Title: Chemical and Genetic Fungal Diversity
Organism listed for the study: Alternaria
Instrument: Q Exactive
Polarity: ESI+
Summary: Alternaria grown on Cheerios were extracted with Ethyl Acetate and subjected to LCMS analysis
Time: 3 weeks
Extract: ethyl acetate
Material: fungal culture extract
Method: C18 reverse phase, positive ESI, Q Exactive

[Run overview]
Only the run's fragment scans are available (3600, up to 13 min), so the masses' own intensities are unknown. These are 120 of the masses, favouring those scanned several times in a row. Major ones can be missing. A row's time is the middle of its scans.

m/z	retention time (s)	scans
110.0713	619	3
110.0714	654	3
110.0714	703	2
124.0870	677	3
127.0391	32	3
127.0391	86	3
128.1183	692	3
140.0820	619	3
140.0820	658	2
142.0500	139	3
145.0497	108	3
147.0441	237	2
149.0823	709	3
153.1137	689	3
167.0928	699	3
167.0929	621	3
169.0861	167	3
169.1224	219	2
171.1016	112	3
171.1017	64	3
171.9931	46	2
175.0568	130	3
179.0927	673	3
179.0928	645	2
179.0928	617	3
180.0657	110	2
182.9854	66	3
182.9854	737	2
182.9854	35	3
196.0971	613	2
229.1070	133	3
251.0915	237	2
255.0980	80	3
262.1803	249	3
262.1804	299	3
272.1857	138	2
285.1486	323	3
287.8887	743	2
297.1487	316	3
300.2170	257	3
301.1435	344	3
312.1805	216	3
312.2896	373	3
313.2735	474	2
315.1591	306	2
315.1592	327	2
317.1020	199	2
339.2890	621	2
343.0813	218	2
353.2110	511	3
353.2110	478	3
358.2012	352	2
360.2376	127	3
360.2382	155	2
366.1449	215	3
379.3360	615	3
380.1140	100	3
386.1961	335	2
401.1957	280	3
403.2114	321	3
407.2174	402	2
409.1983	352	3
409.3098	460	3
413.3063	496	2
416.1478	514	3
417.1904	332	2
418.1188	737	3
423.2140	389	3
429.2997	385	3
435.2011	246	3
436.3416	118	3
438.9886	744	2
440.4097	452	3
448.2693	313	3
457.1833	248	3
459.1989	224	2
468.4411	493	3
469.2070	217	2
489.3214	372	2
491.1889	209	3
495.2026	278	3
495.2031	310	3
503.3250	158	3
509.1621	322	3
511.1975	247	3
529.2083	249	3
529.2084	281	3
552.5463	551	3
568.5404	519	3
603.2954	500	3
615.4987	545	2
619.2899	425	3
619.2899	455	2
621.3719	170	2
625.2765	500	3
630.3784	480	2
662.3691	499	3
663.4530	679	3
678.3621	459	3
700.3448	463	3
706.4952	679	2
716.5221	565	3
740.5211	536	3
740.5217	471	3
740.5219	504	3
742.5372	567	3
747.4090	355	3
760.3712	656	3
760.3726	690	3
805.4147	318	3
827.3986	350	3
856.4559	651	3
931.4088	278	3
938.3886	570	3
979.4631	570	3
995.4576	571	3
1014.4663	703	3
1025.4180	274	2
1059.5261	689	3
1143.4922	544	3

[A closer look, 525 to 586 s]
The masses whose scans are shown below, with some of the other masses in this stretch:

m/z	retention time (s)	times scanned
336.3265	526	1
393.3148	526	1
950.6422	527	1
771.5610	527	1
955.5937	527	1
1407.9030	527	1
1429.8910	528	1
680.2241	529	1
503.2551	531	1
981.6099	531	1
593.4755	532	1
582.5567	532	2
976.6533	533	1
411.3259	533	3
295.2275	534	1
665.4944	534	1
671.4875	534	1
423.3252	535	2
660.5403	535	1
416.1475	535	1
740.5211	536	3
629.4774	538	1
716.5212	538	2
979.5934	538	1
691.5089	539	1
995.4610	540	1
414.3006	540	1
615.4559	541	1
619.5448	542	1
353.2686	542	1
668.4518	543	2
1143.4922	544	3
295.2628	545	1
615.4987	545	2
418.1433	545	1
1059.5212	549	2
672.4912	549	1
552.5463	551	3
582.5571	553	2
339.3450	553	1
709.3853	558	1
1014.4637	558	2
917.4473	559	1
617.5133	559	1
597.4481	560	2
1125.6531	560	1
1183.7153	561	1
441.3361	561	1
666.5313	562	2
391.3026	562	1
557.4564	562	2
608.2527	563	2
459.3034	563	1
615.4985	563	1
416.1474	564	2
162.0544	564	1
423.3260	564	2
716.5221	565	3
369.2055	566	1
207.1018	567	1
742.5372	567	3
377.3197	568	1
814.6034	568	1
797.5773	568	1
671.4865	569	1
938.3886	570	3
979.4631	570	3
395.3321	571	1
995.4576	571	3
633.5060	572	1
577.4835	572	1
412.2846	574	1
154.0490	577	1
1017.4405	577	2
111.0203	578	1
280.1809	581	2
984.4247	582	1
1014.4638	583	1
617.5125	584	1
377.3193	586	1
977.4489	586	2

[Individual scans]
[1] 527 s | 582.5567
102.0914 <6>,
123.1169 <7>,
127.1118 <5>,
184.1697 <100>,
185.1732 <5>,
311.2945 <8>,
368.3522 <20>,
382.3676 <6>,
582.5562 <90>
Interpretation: Tentative composition C35H72N3O3+. This scan alone may not settle the call. (p = 0.72).
Peak formulas, by exact mass:
- 582.5562 C35H72N3O3+ (precursor)
- 382.3676 C24H48NO2+
- 368.3522 C23H46NO2+
- 311.2945 C20H39O2+
- 184.1697 C11H22NO+
- 127.1118 C8H15O+
- 123.1169 C9H15+
- 102.0914 C5H12NO+

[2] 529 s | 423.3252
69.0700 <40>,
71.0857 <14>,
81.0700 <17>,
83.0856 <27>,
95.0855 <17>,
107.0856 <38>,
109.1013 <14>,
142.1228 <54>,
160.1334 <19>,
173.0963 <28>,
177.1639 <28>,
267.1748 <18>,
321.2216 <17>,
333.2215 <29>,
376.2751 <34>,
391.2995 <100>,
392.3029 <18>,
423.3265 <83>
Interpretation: Tentative composition C29H43O2+. This scan alone may not settle the call. (p = 0.86).
Peak formulas, by exact mass:
- 423.3265 C29H43O2+ (precursor)
- 391.2995 C28H39O+ (loss of CH4O)
- 376.2751 C27H36O+•
- 321.2216 C23H29O+
- 267.1748 C19H23O+
- 177.1639 C13H21+
- 173.0963 C12H13O+
- 109.1013 C8H13+
- 107.0856 C8H11+
- 95.0855 C7H11+
- 83.0856 C6H11+
- 81.0700 C6H9+
- 71.0857 C5H11+
- 69.0700 C5H9+

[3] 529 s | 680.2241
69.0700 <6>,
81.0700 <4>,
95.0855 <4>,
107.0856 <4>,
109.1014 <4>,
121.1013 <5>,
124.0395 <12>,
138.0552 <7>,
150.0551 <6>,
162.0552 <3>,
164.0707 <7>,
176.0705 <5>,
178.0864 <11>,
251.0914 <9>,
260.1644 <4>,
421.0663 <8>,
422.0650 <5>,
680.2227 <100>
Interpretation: Low-mass fragments fit 138.0552 C7H8NO2+, 124.0395 C6H6NO2+, 121.1013 C9H13+, 109.1014 C8H13+, 107.0856 C8H11+, 95.0855 C7H11+, 81.0700 C6H9+, 69.0700 C5H9+. No formula scored well. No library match.

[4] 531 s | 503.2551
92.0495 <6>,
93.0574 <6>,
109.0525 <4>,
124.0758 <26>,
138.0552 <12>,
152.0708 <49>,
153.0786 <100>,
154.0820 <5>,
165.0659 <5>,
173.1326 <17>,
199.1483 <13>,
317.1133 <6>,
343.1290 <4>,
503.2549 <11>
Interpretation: Low-mass fragments fit 173.1326 C13H17+, 152.0708 C8H10NO2+, 138.0552 C7H8NO2+, 124.0758 C7H10NO+, 92.0495 C6H6N+. Formula candidates: C30H35N2O5+ 0.11. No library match.

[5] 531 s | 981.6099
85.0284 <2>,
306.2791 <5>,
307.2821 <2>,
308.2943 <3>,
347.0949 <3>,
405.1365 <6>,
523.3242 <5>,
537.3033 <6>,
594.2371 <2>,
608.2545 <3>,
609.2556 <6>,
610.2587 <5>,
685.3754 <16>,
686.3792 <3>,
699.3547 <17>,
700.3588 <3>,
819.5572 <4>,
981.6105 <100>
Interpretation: Mass differences fit C6H10O5 to 819.5572. Low-mass fragments fit 85.0284 C4H5O2+. No formula scored well. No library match.

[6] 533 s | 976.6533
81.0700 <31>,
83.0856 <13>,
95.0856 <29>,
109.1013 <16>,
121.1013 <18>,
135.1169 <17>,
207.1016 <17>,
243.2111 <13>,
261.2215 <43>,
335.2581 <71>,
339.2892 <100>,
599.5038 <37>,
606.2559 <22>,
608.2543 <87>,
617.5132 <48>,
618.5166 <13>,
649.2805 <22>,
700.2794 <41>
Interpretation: Low-mass fragments fit 135.1169 C10H15+, 121.1013 C9H13+, 109.1013 C8H13+, 95.0856 C7H11+, 83.0856 C6H11+, 81.0700 C6H9+. No formula scored well. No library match.

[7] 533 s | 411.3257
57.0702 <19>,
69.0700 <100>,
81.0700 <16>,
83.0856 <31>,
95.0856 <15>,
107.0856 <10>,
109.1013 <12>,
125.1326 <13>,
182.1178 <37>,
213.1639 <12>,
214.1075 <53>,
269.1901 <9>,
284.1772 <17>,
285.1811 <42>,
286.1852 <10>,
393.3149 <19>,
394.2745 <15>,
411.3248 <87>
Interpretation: Composition C28H43O2+; not identified further. This scan alone may not settle the call. (p = 0.92).
Peak formulas, by exact mass:
- 411.3248 C28H43O2+ (precursor)
- 393.3149 C28H41O+ (loss of H2O)
- 284.1772 C19H24O2+•
- 269.1901 C19H25O+
- 213.1639 C16H21+
- 125.1326 C9H17+
- 109.1013 C8H13+
- 107.0856 C8H11+
- 95.0856 C7H11+
- 83.0856 C6H11+
- 81.0700 C6H9+
- 69.0700 C5H9+
- 57.0702 C4H9+

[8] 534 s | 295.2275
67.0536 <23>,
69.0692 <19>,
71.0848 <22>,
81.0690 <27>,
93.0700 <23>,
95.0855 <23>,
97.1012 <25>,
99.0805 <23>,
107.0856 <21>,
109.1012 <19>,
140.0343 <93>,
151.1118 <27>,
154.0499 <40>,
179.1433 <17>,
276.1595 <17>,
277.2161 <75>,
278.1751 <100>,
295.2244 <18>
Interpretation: Composition C18H31O3+; not identified further. Possibly formed in the source. (p = 0.95).
Peak formulas, by exact mass:
- 295.2244 C18H31O3+ (precursor)
- 277.2161 C18H29O2+ (loss of H2O)
- 179.1433 C12H19O+
- 151.1118 C10H15O+
- 109.1012 C8H13+
- 107.0856 C8H11+
- 99.0805 C6H11O+
- 97.1012 C7H13+
- 95.0855 C7H11+
- 93.0700 C7H9+
- 81.0690 C6H9+
- 71.0848 C5H11+
- 69.0692 C5H9+
- 67.0536 C5H7+

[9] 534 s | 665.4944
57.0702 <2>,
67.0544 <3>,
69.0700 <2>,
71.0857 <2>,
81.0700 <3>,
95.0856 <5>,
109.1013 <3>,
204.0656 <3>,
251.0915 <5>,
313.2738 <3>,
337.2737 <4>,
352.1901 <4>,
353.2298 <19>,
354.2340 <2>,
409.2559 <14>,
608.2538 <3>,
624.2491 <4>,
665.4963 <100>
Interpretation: Tentative composition C37H70NaO8+.
Peak formulas, by exact mass:
- 665.4963 C37H70NaO8+ (precursor)
- 409.2559 C21H38NaO6+
- 353.2298 C18H34NaO5+
- 337.2737 C21H37O3+
- 313.2738 C19H37O3+
- 251.0915 C13H15O5+
- 109.1013 C8H13+
- 95.0856 C7H11+
- 81.0700 C6H9+
- 71.0857 C5H11+
- 69.0700 C5H9+
- 67.0544 C5H7+
- 57.0702 C4H9+

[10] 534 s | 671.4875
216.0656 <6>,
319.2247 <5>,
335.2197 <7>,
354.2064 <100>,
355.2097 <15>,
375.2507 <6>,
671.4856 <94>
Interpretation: Tentative composition C39H68NaO7+. This scan alone may not settle the call.

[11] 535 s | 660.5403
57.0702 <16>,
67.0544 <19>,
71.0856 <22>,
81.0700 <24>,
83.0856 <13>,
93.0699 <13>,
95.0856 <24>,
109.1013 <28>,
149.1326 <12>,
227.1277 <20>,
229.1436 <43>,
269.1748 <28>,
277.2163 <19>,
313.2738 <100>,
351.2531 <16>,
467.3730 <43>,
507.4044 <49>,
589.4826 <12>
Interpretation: Tentative composition C37H74NO8+.
Peak formulas, by exact mass:
- 589.4826 C37H65O5+
- 351.2531 C21H35O4+
- 313.2738 C19H37O3+
- 277.2163 C18H29O2+
- 269.1748 C15H25O4+
- 229.1436 C12H21O4+
- 227.1277 C12H19O4+
- 149.1326 C11H17+
- 109.1013 C8H13+
- 95.0856 C7H11+
- 93.0699 C7H9+
- 83.0856 C6H11+
- 81.0700 C6H9+
- 71.0856 C5H11+
- 67.0544 C5H7+
- 57.0702 C4H9+

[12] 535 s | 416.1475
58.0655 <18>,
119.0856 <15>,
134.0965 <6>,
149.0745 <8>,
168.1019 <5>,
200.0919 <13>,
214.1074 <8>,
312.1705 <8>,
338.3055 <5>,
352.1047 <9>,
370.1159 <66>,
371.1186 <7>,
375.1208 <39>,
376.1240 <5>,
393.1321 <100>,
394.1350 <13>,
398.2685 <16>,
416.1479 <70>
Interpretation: Low-mass fragments fit 134.0965 C9H12N+, 119.0856 C9H11+, 58.0655 C3H8N+. No formula scored well. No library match.

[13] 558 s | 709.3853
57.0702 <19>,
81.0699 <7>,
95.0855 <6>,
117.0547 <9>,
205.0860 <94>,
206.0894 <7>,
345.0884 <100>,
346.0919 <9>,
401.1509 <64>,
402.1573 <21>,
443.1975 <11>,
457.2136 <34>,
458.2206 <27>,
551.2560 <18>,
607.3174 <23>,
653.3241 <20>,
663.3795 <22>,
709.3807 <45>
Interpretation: Mass differences fit CH2O2 to 663.3795, C4H8 to 653.3241. Low-mass fragments fit 117.0547 C5H9O3+, 95.0855 C7H11+, 81.0699 C6H9+, 57.0702 C4H9+. Formula candidates: C43H53N2O7+ 0.36. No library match.

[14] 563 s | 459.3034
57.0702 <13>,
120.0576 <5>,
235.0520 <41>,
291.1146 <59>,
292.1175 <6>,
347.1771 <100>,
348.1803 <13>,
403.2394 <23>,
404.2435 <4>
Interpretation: Ion C28H44O3P+, likely [M+H]+ of C28H43O3P; structure open. (p = 0.90). Class: Benzene and substituted derivatives.
Possible structures for C28H43O3P [M+H]+ (probability):
- 0.49 bis(2,4-ditert-butylphenyl) hydrogen phosphite, CC(C)(C)c1ccc(OP(O)Oc2ccc(C(C)(C)C)cc2C(C)(C)C)c(C(C)(C)C)c1
- 0.03 bis(3,5-ditert-butylphenyl) hydrogen phosphite, CC(C)(C)c1cc(OP(O)Oc2cc(C(C)(C)C)cc(C(C)(C)C)c2)cc(C(C)(C)C)c1
- 0.03 bis(3,4-ditert-butylphenyl) hydrogen phosphite, CC(C)(C)c1ccc(OP(O)Oc2ccc(C(C)(C)C)c(C(C)(C)C)c2)cc1C(C)(C)C
- 0.45 other
Peak formulas, by exact mass:
- 403.2394 C24H36O3P+ (loss of C4H8)
- 347.1771 C20H28O3P+
- 291.1146 C16H20O3P+
- 235.0520 C12H12O3P+
- 57.0702 C4H9+

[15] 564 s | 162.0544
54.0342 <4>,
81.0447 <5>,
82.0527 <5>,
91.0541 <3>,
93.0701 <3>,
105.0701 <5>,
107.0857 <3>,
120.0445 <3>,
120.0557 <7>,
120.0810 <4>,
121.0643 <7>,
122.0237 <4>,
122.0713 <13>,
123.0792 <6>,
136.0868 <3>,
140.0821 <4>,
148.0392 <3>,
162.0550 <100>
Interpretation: Tentative composition C9H8NO2+. This spectrum alone may not be enough to confirm it.

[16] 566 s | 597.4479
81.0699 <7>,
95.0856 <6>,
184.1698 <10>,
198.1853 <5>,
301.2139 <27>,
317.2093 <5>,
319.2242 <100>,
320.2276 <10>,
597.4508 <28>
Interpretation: Tentative composition C36H62NaO5+. (p = 0.66).
Possible structures for C36H62O5 [M+Na]+ (probability):
- 0.09 CCC=CCC=CCC(O)CCCCCCCCC(=O)OC(CC=CCC=CCC)CCCCCCCCC(=O)O
- 0.07 CCCCCC1OC1CC=CCCCCCCCC(=O)OC(=O)CCCCCCCC=CCC1OC1CCCCC (in silico)
- 0.03 CCC=CCCC(O)CC=CCCCCCCCC(=O)OC(CC=CCCCCCCCC(=O)O)CCC=CCC
- 0.81 other
Peak formulas, by exact mass:
- 597.4508 C36H62NaO5+ (precursor)
- 319.2242 C18H32NaO3+
- 317.2093 C18H30NaO3+
- 301.2139 C18H30NaO2+
- 95.0856 C7H11+
- 81.0699 C6H9+

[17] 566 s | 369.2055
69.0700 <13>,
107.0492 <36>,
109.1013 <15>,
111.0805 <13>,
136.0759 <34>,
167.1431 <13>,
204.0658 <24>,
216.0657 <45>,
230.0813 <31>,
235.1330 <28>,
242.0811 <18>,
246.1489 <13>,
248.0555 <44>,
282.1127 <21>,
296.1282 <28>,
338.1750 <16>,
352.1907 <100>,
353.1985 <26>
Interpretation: Low-mass fragments fit 167.1431 C11H19O+, 136.0759 C8H10NO+, 111.0805 C7H11O+, 109.1013 C8H13+, 107.0492 C7H7O+, 69.0700 C5H9+. Often a marker: 136.0759 (tyrosine immonium); isomers are possible. No formula scored well. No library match.

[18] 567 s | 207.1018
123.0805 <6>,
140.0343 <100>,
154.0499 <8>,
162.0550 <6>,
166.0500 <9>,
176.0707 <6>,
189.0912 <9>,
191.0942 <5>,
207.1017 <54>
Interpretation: Composition C12H15O3+; not identified further. This scan alone may not settle the call. Much of the strong signal is not assigned to this ion.

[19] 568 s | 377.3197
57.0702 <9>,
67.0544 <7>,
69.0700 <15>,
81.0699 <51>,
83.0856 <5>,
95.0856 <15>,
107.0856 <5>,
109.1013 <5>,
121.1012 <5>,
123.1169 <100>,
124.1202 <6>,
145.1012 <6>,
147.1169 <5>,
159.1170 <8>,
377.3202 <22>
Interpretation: Composition C28H41+; not identified further. (p = 0.96). Class: Steroids and steroid derivatives. This scan alone may not settle the call.
Possible structures for C28H44O2 [M+H-2H2O]+ (probability):
- 0.06 5,6-Epoxyergosterol, CC(C)C(C)C=CC(C)C1CCC2C3=CC4OC45CC(O)CCC5(C)C3CCC21C
- 0.04 CC(C)C(C)C=CC(C)C1C(O)CC2C3=CC=C4CC(O)CCC4(C)C3CCC21C
- 0.03 CC(C)C(C)C=CC(C)C1CCC2C3=CC=C4CC(O)CC(O)C4(C)C3CCC21C
- 0.87 other
Peak formulas, by exact mass:
- 377.3202 C28H41+ (precursor)
- 159.1170 C12H15+
- 147.1169 C11H15+
- 145.1012 C11H13+
- 123.1169 C9H15+
- 121.1012 C9H13+
- 109.1013 C8H13+
- 107.0856 C8H11+
- 95.0856 C7H11+
- 83.0856 C6H11+
- 81.0699 C6H9+
- 69.0700 C5H9+
- 67.0544 C5H7+
- 57.0702 C4H9+

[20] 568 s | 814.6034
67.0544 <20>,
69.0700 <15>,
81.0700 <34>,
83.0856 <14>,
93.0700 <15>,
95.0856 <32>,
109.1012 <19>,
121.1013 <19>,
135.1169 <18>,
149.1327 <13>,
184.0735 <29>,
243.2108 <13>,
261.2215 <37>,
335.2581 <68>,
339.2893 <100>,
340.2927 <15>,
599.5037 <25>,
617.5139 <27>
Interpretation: Low-mass fragments fit 149.1327 C11H17+, 135.1169 C10H15+, 121.1013 C9H13+, 109.1012 C8H13+, 95.0856 C7H11+, 93.0700 C7H9+, 83.0856 C6H11+, 81.0700 C6H9+, 69.0700 C5H9+, 67.0544 C5H7+. No formula scored well. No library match.

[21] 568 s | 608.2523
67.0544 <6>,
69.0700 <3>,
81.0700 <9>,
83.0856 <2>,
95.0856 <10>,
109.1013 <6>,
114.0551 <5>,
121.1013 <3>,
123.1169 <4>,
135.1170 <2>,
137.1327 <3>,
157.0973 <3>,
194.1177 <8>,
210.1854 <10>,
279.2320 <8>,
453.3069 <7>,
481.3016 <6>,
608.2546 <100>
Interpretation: Low-mass fragments fit 157.0973 C7H13N2O2+, 137.1327 C10H17+, 135.1170 C10H15+, 123.1169 C9H15+, 121.1013 C9H13+, 114.0551 C5H8NO2+, 109.1013 C8H13+, 95.0856 C7H11+, 83.0856 C6H11+, 81.0700 C6H9+, 69.0700 C5H9+, 67.0544 C5H7+. No formula scored well. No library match.

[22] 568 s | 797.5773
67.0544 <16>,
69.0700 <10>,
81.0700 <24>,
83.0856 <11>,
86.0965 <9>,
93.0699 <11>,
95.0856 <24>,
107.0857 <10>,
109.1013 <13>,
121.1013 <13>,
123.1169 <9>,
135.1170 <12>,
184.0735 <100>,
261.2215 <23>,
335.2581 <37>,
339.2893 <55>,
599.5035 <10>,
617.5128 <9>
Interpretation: Tentative composition C42H83N2NaO8P+. Another ion of the same compound would help confirm this. (p = 0.88).
Peak formulas, by exact mass:
- 261.2215 C18H29O+
- 135.1170 C10H15+
- 123.1169 C9H15+
- 121.1013 C9H13+
- 109.1013 C8H13+
- 107.0857 C8H11+
- 95.0856 C7H11+
- 93.0699 C7H9+
- 86.0965 C5H12N+
- 83.0856 C6H11+
- 81.0700 C6H9+
- 69.0700 C5H9+
- 67.0544 C5H7+

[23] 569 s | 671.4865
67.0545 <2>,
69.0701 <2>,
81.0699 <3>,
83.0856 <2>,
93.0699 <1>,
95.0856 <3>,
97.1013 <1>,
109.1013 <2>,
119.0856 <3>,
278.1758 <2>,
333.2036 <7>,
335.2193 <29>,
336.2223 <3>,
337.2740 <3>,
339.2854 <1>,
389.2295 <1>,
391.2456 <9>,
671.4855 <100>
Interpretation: Tentative composition C39H68NaO7+.
Peak formulas, by exact mass:
- 671.4855 C39H68NaO7+ (precursor)
- 391.2456 C21H36NaO5+
- 389.2295 C21H34NaO5+
- 337.2740 C21H37O3+
- 335.2193 C18H32NaO4+
- 333.2036 C18H30NaO4+
- 119.0856 C9H11+
- 109.1013 C8H13+
- 97.1013 C7H13+
- 95.0856 C7H11+
- 93.0699 C7H9+
- 83.0856 C6H11+
- 81.0699 C6H9+
- 69.0701 C5H9+
- 67.0545 C5H7+

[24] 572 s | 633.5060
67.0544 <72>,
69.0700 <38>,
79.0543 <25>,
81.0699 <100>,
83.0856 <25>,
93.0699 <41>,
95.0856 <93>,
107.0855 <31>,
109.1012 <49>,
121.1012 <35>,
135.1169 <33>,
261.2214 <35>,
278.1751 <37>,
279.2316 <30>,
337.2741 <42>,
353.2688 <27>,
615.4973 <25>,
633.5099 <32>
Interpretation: Tentative composition C39H69O6+.
Peak formulas, by exact mass:
- 633.5099 C39H69O6+ (precursor)
- 615.4973 C39H67O5+ (loss of H2O)
- 353.2688 C21H37O4+
- 337.2741 C21H37O3+
- 279.2316 C18H31O2+
- 261.2214 C18H29O+
- 135.1169 C10H15+
- 121.1012 C9H13+
- 109.1012 C8H13+
- 107.0855 C8H11+
- 95.0856 C7H11+
- 93.0699 C7H9+
- 83.0856 C6H11+
- 81.0699 C6H9+
- 79.0543 C6H7+
- 69.0700 C5H9+
- 67.0544 C5H7+

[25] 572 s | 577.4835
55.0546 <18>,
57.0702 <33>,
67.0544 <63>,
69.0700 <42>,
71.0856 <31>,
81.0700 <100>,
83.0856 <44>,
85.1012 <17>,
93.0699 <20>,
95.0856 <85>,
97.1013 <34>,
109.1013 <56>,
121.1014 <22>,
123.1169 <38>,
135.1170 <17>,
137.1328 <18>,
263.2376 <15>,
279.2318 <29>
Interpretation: Tentative composition C36H65O5+.
Peak formulas, by exact mass:
- 279.2318 C18H31O2+
- 263.2376 C18H31O+
- 137.1328 C10H17+
- 135.1170 C10H15+
- 123.1169 C9H15+
- 121.1014 C9H13+
- 109.1013 C8H13+
- 97.1013 C7H13+
- 95.0856 C7H11+
- 93.0699 C7H9+
- 85.1012 C6H13+
- 83.0856 C6H11+
- 81.0700 C6H9+
- 71.0856 C5H11+
- 69.0700 C5H9+
- 67.0544 C5H7+
- 57.0702 C4H9+
- 55.0546 C4H7+

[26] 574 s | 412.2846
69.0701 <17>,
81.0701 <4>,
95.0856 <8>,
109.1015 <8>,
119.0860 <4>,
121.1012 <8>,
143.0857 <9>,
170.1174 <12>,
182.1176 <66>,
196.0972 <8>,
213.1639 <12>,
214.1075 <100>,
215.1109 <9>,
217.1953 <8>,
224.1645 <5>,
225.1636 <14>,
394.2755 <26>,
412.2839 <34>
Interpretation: Composition C26H38NO3+; not identified further. (p = 0.99). Class: Prenol lipids.
Peak formulas, by exact mass:
- 412.2839 C26H38NO3+ (precursor)
- 394.2755 C26H36NO2+ (loss of H2O)
- 225.1636 C17H21+
- 224.1645 C13H22NO2+
- 217.1953 C16H25+
- 213.1639 C16H21+
- 196.0972 C10H14NO3+
- 182.1176 C10H16NO2+
- 170.1174 C9H16NO2+
- 143.0857 C11H11+
- 121.1012 C9H13+
- 119.0860 C9H11+
- 109.1015 C8H13+
- 95.0856 C7H11+
- 81.0701 C6H9+
- 69.0701 C5H9+

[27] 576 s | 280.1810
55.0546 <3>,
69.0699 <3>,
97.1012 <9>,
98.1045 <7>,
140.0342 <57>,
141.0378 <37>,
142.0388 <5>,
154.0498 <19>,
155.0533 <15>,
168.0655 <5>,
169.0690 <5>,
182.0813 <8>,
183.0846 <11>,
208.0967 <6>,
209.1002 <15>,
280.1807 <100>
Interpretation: Low-mass fragments fit 97.1012 C7H13+, 69.0699 C5H9+, 55.0546 C4H7+. No formula scored well. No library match.

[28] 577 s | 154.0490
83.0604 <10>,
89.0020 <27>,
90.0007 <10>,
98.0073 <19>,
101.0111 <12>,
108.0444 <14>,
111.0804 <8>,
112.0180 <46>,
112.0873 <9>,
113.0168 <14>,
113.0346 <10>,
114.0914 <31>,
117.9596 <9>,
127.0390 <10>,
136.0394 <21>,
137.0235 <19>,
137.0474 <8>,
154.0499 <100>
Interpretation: Mass differences fit NH3 to 137.0235, H2O to 136.0394, HCN to 127.0390, CH2O2 to 108.0444. Low-mass fragments fit 127.0390 C6H7O3+, 113.0346 C4H5N2O2+, 108.0444 C6H6NO+. No formula scored well. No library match.

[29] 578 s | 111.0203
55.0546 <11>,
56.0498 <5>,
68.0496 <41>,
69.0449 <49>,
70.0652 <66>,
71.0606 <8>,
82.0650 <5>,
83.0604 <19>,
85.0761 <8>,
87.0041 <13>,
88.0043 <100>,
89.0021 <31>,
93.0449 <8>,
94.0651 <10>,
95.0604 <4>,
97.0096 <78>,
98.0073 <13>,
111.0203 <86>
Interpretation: No formula scored well. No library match.

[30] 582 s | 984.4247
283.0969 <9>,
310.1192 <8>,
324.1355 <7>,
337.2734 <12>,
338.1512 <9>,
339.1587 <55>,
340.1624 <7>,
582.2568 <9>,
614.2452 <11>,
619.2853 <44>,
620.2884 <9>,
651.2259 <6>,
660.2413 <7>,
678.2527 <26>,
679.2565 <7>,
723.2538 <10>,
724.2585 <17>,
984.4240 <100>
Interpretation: No formula scored well. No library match.

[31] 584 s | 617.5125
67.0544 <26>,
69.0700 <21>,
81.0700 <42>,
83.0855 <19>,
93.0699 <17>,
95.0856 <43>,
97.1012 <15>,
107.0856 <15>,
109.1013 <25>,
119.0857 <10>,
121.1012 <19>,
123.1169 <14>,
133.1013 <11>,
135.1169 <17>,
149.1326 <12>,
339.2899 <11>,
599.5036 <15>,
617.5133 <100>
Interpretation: Tentative composition C39H69O5+. (p = 0.70).
Peak formulas, by exact mass:
- 617.5133 C39H69O5+ (precursor)
- 599.5036 C39H67O4+ (loss of H2O)
- 339.2899 C21H39O3+
- 149.1326 C11H17+
- 135.1169 C10H15+
- 133.1013 C10H13+
- 123.1169 C9H15+
- 121.1012 C9H13+
- 119.0857 C9H11+
- 109.1013 C8H13+
- 107.0856 C8H11+
- 97.1012 C7H13+
- 95.0856 C7H11+
- 93.0699 C7H9+
- 83.0855 C6H11+
- 81.0700 C6H9+
- 69.0700 C5H9+
- 67.0544 C5H7+

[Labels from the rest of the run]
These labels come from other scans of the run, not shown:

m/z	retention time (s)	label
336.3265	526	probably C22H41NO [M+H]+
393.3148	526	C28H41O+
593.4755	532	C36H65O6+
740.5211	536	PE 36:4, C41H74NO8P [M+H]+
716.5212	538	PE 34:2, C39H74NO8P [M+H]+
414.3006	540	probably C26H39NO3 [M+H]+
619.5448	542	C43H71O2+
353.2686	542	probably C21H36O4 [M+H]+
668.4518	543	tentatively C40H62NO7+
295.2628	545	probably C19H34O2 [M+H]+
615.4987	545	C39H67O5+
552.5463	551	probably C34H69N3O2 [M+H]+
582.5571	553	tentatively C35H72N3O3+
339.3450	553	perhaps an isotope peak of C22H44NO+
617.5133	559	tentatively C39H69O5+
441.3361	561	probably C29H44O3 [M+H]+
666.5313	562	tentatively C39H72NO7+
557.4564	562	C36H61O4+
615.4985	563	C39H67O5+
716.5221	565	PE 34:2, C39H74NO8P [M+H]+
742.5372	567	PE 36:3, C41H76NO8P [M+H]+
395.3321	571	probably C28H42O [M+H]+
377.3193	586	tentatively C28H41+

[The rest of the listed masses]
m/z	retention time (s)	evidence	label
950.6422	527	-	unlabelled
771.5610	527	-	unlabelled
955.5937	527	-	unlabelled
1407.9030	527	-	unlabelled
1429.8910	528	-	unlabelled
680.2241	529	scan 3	unlabelled
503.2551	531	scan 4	unlabelled
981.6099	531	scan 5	unlabelled
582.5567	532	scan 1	tentatively C35H72N3O3+
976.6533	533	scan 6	unlabelled
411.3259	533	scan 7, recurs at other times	probably C28H43O2+ (perhaps background, or a peak's tail)
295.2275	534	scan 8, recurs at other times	C18H31O3+ (perhaps background, or a peak's tail)
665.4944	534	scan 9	tentatively C37H70NaO8+
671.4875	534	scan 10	tentatively C39H68NaO7+
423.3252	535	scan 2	tentatively C29H43O2+
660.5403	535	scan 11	tentatively C37H74NO8+
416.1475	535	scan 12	unlabelled
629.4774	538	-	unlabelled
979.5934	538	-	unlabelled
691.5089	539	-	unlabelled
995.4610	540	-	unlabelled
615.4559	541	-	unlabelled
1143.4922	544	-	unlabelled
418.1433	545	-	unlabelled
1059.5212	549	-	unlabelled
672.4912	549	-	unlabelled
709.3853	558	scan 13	unlabelled
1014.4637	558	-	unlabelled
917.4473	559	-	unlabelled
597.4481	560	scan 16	tentatively C36H62NaO5+
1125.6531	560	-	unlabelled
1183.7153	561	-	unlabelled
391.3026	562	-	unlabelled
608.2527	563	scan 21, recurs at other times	unlabelled (perhaps background, or a peak's tail)
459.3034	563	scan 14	probably C28H43O3P [M+H]+
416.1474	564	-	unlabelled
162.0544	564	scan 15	tentatively C9H8NO2+
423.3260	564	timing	probably [M+H-H2O]+ of the molecule that gives 441.3361 (C29H44O3)
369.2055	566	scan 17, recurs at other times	unlabelled (perhaps background, or a peak's tail)
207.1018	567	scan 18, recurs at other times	probably C12H15O3+ (the spectrum may be mixed) (perhaps background, or a peak's tail)
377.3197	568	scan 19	probably C28H41+
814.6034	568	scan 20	unlabelled
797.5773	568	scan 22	tentatively C42H83N2NaO8P+
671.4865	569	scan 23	tentatively C39H68NaO7+
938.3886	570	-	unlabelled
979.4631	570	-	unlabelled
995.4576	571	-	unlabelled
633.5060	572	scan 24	tentatively C39H69O6+
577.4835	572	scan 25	tentatively C36H65O5+
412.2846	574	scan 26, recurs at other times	C26H38NO3+ (perhaps background, or a peak's tail)
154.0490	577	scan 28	unlabelled
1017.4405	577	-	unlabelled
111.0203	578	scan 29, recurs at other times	unlabelled (perhaps background, or a peak's tail)
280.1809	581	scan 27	unlabelled
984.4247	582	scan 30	unlabelled
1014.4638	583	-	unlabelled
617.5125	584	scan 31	tentatively C39H69O5+
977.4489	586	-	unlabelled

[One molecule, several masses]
- At 561 s, 2 masses probably come from one molecule, C29H44O3: 441.3361 [M+H]+ and 423.3260 [M+H-H2O]+.